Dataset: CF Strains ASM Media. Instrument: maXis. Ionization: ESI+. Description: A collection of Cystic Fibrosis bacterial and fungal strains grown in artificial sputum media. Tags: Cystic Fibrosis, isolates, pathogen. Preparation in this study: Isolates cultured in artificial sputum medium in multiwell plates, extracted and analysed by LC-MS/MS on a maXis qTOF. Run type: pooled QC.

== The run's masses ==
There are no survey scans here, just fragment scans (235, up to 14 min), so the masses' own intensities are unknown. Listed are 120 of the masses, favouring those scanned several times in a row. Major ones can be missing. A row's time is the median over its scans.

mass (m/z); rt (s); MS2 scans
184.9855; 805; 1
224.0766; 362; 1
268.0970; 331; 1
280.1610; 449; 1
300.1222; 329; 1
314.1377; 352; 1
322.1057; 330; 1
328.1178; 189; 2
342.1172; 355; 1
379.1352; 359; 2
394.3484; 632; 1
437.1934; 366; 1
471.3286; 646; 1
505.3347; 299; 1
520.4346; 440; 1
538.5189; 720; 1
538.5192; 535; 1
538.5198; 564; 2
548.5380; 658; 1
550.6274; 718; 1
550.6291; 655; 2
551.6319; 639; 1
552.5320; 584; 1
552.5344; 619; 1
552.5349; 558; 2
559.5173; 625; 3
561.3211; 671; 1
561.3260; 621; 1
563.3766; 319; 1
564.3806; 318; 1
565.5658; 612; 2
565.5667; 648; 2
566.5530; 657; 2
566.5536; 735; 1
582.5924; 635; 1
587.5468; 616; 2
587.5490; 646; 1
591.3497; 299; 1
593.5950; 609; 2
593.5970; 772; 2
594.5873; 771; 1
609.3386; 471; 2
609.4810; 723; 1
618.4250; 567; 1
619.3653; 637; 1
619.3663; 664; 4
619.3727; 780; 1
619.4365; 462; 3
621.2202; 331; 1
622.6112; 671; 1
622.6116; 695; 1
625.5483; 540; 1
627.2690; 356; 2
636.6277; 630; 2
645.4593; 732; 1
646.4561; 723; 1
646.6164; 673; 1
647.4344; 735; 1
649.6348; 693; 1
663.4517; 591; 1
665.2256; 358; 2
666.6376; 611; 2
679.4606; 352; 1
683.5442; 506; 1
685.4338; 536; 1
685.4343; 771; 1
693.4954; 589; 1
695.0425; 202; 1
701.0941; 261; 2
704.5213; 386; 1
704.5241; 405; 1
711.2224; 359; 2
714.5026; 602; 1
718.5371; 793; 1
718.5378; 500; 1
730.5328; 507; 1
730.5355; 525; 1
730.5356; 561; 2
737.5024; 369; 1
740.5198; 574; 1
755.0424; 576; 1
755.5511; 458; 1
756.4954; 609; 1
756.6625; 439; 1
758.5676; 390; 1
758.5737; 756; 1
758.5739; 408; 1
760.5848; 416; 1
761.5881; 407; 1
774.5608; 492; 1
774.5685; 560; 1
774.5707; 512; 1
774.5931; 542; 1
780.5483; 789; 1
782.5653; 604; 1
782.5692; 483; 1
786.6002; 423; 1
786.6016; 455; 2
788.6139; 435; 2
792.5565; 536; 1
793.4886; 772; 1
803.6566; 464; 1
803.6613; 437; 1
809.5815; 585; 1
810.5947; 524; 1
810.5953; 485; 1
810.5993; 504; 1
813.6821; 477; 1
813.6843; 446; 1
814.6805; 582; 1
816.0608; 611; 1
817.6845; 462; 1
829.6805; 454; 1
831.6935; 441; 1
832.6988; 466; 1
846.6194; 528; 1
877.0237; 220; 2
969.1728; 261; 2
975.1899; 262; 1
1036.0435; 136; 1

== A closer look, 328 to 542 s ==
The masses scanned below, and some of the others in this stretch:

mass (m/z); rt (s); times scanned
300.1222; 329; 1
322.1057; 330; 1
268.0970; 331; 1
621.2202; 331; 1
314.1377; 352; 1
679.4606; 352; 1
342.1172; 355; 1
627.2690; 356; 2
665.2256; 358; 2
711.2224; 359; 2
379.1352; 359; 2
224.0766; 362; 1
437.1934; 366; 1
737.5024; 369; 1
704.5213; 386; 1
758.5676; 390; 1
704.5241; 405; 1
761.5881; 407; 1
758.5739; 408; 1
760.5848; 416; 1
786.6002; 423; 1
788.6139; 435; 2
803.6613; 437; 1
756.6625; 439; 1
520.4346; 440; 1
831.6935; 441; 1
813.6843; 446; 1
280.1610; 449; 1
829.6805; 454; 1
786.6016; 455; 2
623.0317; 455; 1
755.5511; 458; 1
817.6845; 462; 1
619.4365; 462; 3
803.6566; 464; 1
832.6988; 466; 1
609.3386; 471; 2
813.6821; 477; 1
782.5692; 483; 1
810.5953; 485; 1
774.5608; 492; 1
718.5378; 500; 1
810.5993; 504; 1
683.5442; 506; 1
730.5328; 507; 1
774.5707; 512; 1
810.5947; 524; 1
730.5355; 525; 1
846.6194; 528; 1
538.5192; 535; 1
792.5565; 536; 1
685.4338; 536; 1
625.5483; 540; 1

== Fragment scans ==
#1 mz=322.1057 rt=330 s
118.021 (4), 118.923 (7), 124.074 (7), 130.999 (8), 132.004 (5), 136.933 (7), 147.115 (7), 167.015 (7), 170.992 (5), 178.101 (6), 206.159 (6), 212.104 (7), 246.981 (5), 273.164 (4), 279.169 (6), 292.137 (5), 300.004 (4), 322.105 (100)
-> Composition C17H17NNaO4+; not identified further. Another ion of the same compound would help confirm this.

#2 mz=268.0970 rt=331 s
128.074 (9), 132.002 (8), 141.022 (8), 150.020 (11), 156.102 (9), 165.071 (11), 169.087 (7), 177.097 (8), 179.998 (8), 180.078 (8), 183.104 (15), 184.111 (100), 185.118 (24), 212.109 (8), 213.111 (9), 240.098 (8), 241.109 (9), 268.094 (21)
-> Ion formula probably C16H14NO3+. Confidence 0.70.
Fragment ions:
  165.071 C13H9+
  184.111 C13H14N+ loss of C3O3
  212.109 C14H14NO+ loss of C2O2
  268.094 precursor

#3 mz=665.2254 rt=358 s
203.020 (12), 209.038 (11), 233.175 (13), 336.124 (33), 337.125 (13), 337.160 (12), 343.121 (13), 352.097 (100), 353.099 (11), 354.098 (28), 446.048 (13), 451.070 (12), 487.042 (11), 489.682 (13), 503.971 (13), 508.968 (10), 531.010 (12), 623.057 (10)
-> Ion formula probably C36H38KN2O8+. Another ion of the same compound would help confirm this. Confidence 0.86.
Fragment ions:
  233.175 C12H25O4+
  336.124 C20H18NO4+
  451.070 C24H16KN2O5+

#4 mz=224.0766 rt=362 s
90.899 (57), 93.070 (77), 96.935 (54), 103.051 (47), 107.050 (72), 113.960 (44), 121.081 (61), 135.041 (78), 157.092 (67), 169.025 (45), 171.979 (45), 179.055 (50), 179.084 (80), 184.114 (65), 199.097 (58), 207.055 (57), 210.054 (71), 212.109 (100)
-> Precursor loses CH3NO to 179.055. Fragments with one fitting formula: 107.050 C7H7O+. Formula: undetermined. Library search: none.

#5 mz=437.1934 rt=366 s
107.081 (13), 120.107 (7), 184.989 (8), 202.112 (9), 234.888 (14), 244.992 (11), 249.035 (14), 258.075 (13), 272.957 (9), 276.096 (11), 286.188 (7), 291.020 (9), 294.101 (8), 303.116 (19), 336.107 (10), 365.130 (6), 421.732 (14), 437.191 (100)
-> Ion formula probably C24H30NaO6+. This scan alone may not settle the call.

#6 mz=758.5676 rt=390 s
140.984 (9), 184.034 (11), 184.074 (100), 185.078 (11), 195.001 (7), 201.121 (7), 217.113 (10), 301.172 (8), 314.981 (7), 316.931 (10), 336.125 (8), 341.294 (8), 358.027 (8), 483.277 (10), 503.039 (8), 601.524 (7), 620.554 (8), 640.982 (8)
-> Fragments are those of a phosphatidylcholine. Mass fits PC 34:2, C42H80NO8P, as [M+H]+. Only the total of carbons and double bonds is known.
Fragment ions:
  601.524 C39H69O4+

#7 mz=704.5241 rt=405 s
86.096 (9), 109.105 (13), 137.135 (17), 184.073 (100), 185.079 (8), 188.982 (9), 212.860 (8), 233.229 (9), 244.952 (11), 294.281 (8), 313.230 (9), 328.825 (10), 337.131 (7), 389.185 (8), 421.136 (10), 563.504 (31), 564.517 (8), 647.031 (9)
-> Composition C38H75NO8P+; not identified further. Confidence 0.99.
Fragment ions:
  86.096 C5H12N+
  184.073 C5H15NO4P+
  185.079 C9H13O4+
  294.281 C19H36NO+
  563.504 C36H67O4+

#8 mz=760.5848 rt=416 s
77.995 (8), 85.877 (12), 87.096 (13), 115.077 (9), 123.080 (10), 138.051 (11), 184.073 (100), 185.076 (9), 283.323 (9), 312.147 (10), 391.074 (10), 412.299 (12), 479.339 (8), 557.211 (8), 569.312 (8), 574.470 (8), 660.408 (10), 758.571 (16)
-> phosphatidylcholine; PC 34:1; C42H82NO8P; [M+H]+.
Fragment ions:
  115.077 C6H11O2+
  123.080 C8H11O+
  184.073 C5H15NO4P+

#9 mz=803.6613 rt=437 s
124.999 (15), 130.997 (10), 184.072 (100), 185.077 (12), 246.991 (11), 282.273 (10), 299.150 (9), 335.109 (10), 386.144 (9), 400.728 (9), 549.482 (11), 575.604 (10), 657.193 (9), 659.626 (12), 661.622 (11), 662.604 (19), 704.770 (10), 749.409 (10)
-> Ion formula probably C45H92N2O7P+.
Fragment ions:
  184.072 C5H15NO4P+

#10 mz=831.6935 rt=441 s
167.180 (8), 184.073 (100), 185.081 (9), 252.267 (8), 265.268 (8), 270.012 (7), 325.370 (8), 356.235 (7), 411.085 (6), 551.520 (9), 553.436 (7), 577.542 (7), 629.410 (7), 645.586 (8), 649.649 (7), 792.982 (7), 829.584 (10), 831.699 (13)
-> Ion formula probably C47H96N2O7P+. Confidence 0.74.
Fragment ions:
  167.180 C12H23+
  184.073 C5H15NO4P+
  185.081 C9H13O4+
  252.267 C17H34N+
  553.436 C28H62N2O6P+
  831.699 precursor

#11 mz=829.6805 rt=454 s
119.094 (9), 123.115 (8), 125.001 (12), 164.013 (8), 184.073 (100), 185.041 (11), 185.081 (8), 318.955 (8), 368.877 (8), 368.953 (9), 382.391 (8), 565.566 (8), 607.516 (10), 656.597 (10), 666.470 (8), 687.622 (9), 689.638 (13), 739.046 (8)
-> Likely formula C47H93N2O7P ([M+H]+, ion C47H94N2O7P+). Confidence 0.74.
Fragment ions:
  184.073 C5H15NO4P+
  185.081 C9H13O4+
  565.566 C36H73N2O2+
  607.516 C33H72N2O5P+

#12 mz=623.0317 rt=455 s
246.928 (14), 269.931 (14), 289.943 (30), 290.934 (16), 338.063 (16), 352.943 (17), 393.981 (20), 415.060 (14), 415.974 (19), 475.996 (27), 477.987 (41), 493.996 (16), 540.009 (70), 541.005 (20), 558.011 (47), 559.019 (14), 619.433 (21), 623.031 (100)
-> Formula: undetermined. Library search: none.

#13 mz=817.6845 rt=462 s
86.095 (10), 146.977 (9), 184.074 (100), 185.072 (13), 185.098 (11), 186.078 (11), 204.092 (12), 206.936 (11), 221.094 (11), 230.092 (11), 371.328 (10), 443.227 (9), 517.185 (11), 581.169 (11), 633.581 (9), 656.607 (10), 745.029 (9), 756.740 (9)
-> Ion formula probably C46H94N2O7P+. This scan alone may not settle the call. Confidence 0.79.
Fragment ions:
  184.074 C5H15NO4P+
  185.098 C13H13O+
  656.607 C40H83NO3P+

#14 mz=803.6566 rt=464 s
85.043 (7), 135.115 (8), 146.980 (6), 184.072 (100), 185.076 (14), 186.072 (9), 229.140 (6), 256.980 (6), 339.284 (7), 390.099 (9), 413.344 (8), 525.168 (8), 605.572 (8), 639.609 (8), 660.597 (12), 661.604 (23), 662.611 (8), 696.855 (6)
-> Ion formula probably C45H92N2O7P+.
Fragment ions:
  184.072 C5H15NO4P+
  413.344 C28H45O2+
  639.609 C44H79O2+
  662.611 C42H80NO4+

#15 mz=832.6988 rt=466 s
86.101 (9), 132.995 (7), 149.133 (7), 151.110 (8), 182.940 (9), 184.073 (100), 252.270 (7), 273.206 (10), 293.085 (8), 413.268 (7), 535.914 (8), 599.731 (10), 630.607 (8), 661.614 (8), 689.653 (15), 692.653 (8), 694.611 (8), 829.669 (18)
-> Ion formula probably C47H96N2O7P+. What was isolated is the M+1 isotope of that ion. Confidence 0.70.

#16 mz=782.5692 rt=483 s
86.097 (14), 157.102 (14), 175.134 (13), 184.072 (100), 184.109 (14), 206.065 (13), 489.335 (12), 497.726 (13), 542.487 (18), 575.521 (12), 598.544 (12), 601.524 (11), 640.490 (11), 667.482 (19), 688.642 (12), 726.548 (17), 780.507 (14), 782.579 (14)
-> Likely formula C44H80NO8P ([M+H]+, ion C44H81NO8P+). Confidence 0.74.
Fragment ions:
  86.097 C5H12N+
  157.102 C12H13+
  175.134 C9H19O3+
  184.072 C5H15NO4P+
  184.109 C6H19NO3P+
  489.335 C26H50O6P+
  640.490 C33H71NO8P+
  667.482 C42H68O4P+
  726.548 C41H77NO7P+ loss of C3H4O
  782.579 precursor

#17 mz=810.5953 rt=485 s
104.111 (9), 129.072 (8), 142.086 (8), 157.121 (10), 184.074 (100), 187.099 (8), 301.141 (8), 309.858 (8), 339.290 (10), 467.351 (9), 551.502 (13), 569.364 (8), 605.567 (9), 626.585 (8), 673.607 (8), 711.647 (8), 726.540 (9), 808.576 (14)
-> A weak lead: PC 38:4, C46H84NO8P, [M+H]+. Confidence 0.59.
Fragment ions:
  142.086 C7H12NO2+
  157.121 C9H17O2+
  184.074 C5H15NO4P+
  301.141 C11H26O7P+
  339.290 C21H39O3+
  467.351 C24H52O6P+
  551.502 C35H67O4+
  569.364 C31H54O7P+
  626.585 C42H76NO2+
  726.540 C41H77NO7P+ loss of C5H8O

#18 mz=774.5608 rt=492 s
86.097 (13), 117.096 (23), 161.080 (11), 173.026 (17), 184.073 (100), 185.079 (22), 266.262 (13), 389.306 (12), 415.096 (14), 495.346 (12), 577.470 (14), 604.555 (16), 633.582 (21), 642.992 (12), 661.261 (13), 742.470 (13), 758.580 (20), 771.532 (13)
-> Ion formula probably C42H81NO9P+. This scan alone may not settle the call.

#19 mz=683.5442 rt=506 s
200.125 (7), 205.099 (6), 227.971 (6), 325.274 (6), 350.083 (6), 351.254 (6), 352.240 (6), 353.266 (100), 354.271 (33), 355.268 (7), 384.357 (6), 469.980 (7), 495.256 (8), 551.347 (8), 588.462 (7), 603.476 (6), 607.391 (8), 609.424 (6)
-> Composition C38H76NaO8+; not identified further. This scan alone may not settle the call. Confidence 0.90.

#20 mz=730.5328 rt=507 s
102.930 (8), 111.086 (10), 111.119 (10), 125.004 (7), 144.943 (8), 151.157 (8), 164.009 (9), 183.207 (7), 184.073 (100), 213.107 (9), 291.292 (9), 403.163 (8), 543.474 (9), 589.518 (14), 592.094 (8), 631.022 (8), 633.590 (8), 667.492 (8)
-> Composition C40H77NO8P+; not identified further. This scan alone may not settle the call. Confidence 0.94.
Fragment ions:
  184.073 C5H15NO4P+
  543.474 C36H63O3+
  589.518 C38H69O4+

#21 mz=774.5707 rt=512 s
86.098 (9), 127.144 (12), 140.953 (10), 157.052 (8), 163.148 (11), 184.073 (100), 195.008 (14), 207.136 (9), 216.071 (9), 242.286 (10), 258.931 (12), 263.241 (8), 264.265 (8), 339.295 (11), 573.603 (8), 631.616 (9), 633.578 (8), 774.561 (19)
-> Ion formula probably C42H81NO9P+. This spectrum alone may not be enough to confirm it. Confidence 0.57.
Fragment ions:
  163.148 C12H19+
  184.073 C5H15NO4P+
  207.136 C13H19O2+
  242.286 C16H36N+
  774.561 precursor

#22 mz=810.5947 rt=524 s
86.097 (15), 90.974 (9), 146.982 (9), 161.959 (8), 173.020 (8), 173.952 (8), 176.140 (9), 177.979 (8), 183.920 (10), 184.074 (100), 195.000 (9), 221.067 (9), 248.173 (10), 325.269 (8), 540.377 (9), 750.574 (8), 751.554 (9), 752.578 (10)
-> A weak lead: PC 38:4, C46H84NO8P, [M+H]+. Confidence 0.64.
Fragment ions:
  86.097 C5H12N+
  161.959 C3HNO5P+
  173.020 C3H10O6P+
  184.074 C5H15NO4P+
  750.574 C44H81NO6P+ loss of C2H4O2

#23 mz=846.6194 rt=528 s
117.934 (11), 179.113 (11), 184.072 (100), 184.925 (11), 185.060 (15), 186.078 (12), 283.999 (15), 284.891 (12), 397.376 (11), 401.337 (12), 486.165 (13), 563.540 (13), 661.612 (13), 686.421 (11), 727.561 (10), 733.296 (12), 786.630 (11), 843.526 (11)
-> Ion formula probably C46H89NO10P+. This scan alone may not settle the call.

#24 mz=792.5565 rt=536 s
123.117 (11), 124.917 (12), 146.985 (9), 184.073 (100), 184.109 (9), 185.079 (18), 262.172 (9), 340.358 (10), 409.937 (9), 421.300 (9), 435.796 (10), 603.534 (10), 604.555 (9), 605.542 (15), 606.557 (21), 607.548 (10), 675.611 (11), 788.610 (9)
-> Ion formula probably C45H79NO8P+.
Fragment ions:
  123.117 C9H15+
  146.985 C4H4O4P+
  184.073 C5H15NO4P+
  184.109 C6H19NO3P+
  185.079 C9H13O4+
  340.358 C22H46NO+
  603.534 C39H71O4+

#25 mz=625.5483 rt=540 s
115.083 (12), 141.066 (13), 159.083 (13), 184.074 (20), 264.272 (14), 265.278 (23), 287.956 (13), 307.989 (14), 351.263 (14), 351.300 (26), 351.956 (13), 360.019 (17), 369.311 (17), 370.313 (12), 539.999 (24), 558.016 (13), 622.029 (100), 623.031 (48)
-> Composition C37H73N2O5+; not identified further. This scan alone may not settle the call. Some main peaks are unassigned, so the spectrum may be mixed.

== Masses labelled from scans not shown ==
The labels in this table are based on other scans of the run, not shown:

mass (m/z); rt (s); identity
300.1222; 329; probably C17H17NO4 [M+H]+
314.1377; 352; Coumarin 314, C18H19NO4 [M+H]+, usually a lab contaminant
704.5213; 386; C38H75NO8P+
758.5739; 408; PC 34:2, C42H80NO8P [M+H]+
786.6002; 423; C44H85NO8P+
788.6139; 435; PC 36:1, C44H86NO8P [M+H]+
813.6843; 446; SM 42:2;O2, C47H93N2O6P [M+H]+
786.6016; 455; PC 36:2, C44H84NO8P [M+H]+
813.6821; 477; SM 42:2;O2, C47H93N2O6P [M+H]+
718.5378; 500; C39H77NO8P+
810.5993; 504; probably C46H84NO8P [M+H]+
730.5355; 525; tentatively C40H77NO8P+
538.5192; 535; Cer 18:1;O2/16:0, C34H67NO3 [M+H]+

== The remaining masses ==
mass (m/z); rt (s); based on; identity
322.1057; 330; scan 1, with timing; probably [M+Na]+ of the molecule that gives 300.1222 (C17H17NO4)
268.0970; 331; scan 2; tentatively C16H14NO3+
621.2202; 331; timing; probably [2M+Na]+ of the molecule that gives 300.1222 (C17H17NO4)
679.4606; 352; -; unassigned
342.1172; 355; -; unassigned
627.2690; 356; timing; probably [2M+H]+ of the molecule that gives 314.1377 (Coumarin 314), usually a lab contaminant
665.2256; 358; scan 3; tentatively C36H38KN2O8+
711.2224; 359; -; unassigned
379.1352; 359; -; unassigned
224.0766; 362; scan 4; unassigned
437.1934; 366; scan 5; tentatively C24H30NaO6+
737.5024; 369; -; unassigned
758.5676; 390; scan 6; PC 34:2, C42H80NO8P [M+H]+
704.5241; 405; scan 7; C38H75NO8P+
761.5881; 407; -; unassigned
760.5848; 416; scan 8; PC 34:1, C42H82NO8P [M+H]+
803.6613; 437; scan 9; tentatively C45H92N2O7P+
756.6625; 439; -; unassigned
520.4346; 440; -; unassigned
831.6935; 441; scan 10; tentatively C47H96N2O7P+
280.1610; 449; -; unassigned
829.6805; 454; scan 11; probably C47H93N2O7P [M+H]+
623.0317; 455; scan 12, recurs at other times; unassigned (perhaps background, or a peak's tail)
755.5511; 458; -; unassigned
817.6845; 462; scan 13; tentatively C46H94N2O7P+
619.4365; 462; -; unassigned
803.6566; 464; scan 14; tentatively C45H92N2O7P+
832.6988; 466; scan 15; perhaps an isotope peak of C47H96N2O7P+
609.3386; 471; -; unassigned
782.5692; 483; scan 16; probably C44H80NO8P [M+H]+
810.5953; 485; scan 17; tentatively PC 38:4, C46H84NO8P [M+H]+
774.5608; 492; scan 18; tentatively C42H81NO9P+
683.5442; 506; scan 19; probably C38H76NaO8+
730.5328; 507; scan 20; probably C40H77NO8P+
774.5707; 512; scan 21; tentatively C42H81NO9P+
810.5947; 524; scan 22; tentatively PC 38:4, C46H84NO8P [M+H]+
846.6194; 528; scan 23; tentatively C46H89NO10P+
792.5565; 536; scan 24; tentatively C45H79NO8P+
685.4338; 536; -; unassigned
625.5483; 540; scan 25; probably C37H73N2O5+ (the spectrum may be mixed)

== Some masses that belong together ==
- At 329 s, 3 masses probably come from one molecule, C17H17NO4: 300.1222 [M+H]+, 322.1057 [M+Na]+ and 621.2202 [2M+Na]+.
- At 352 s, 2 masses probably come from one molecule, Coumarin 314 (C18H19NO4), usually a lab contaminant: 314.1377 [M+H]+ and 627.2690 [2M+H]+.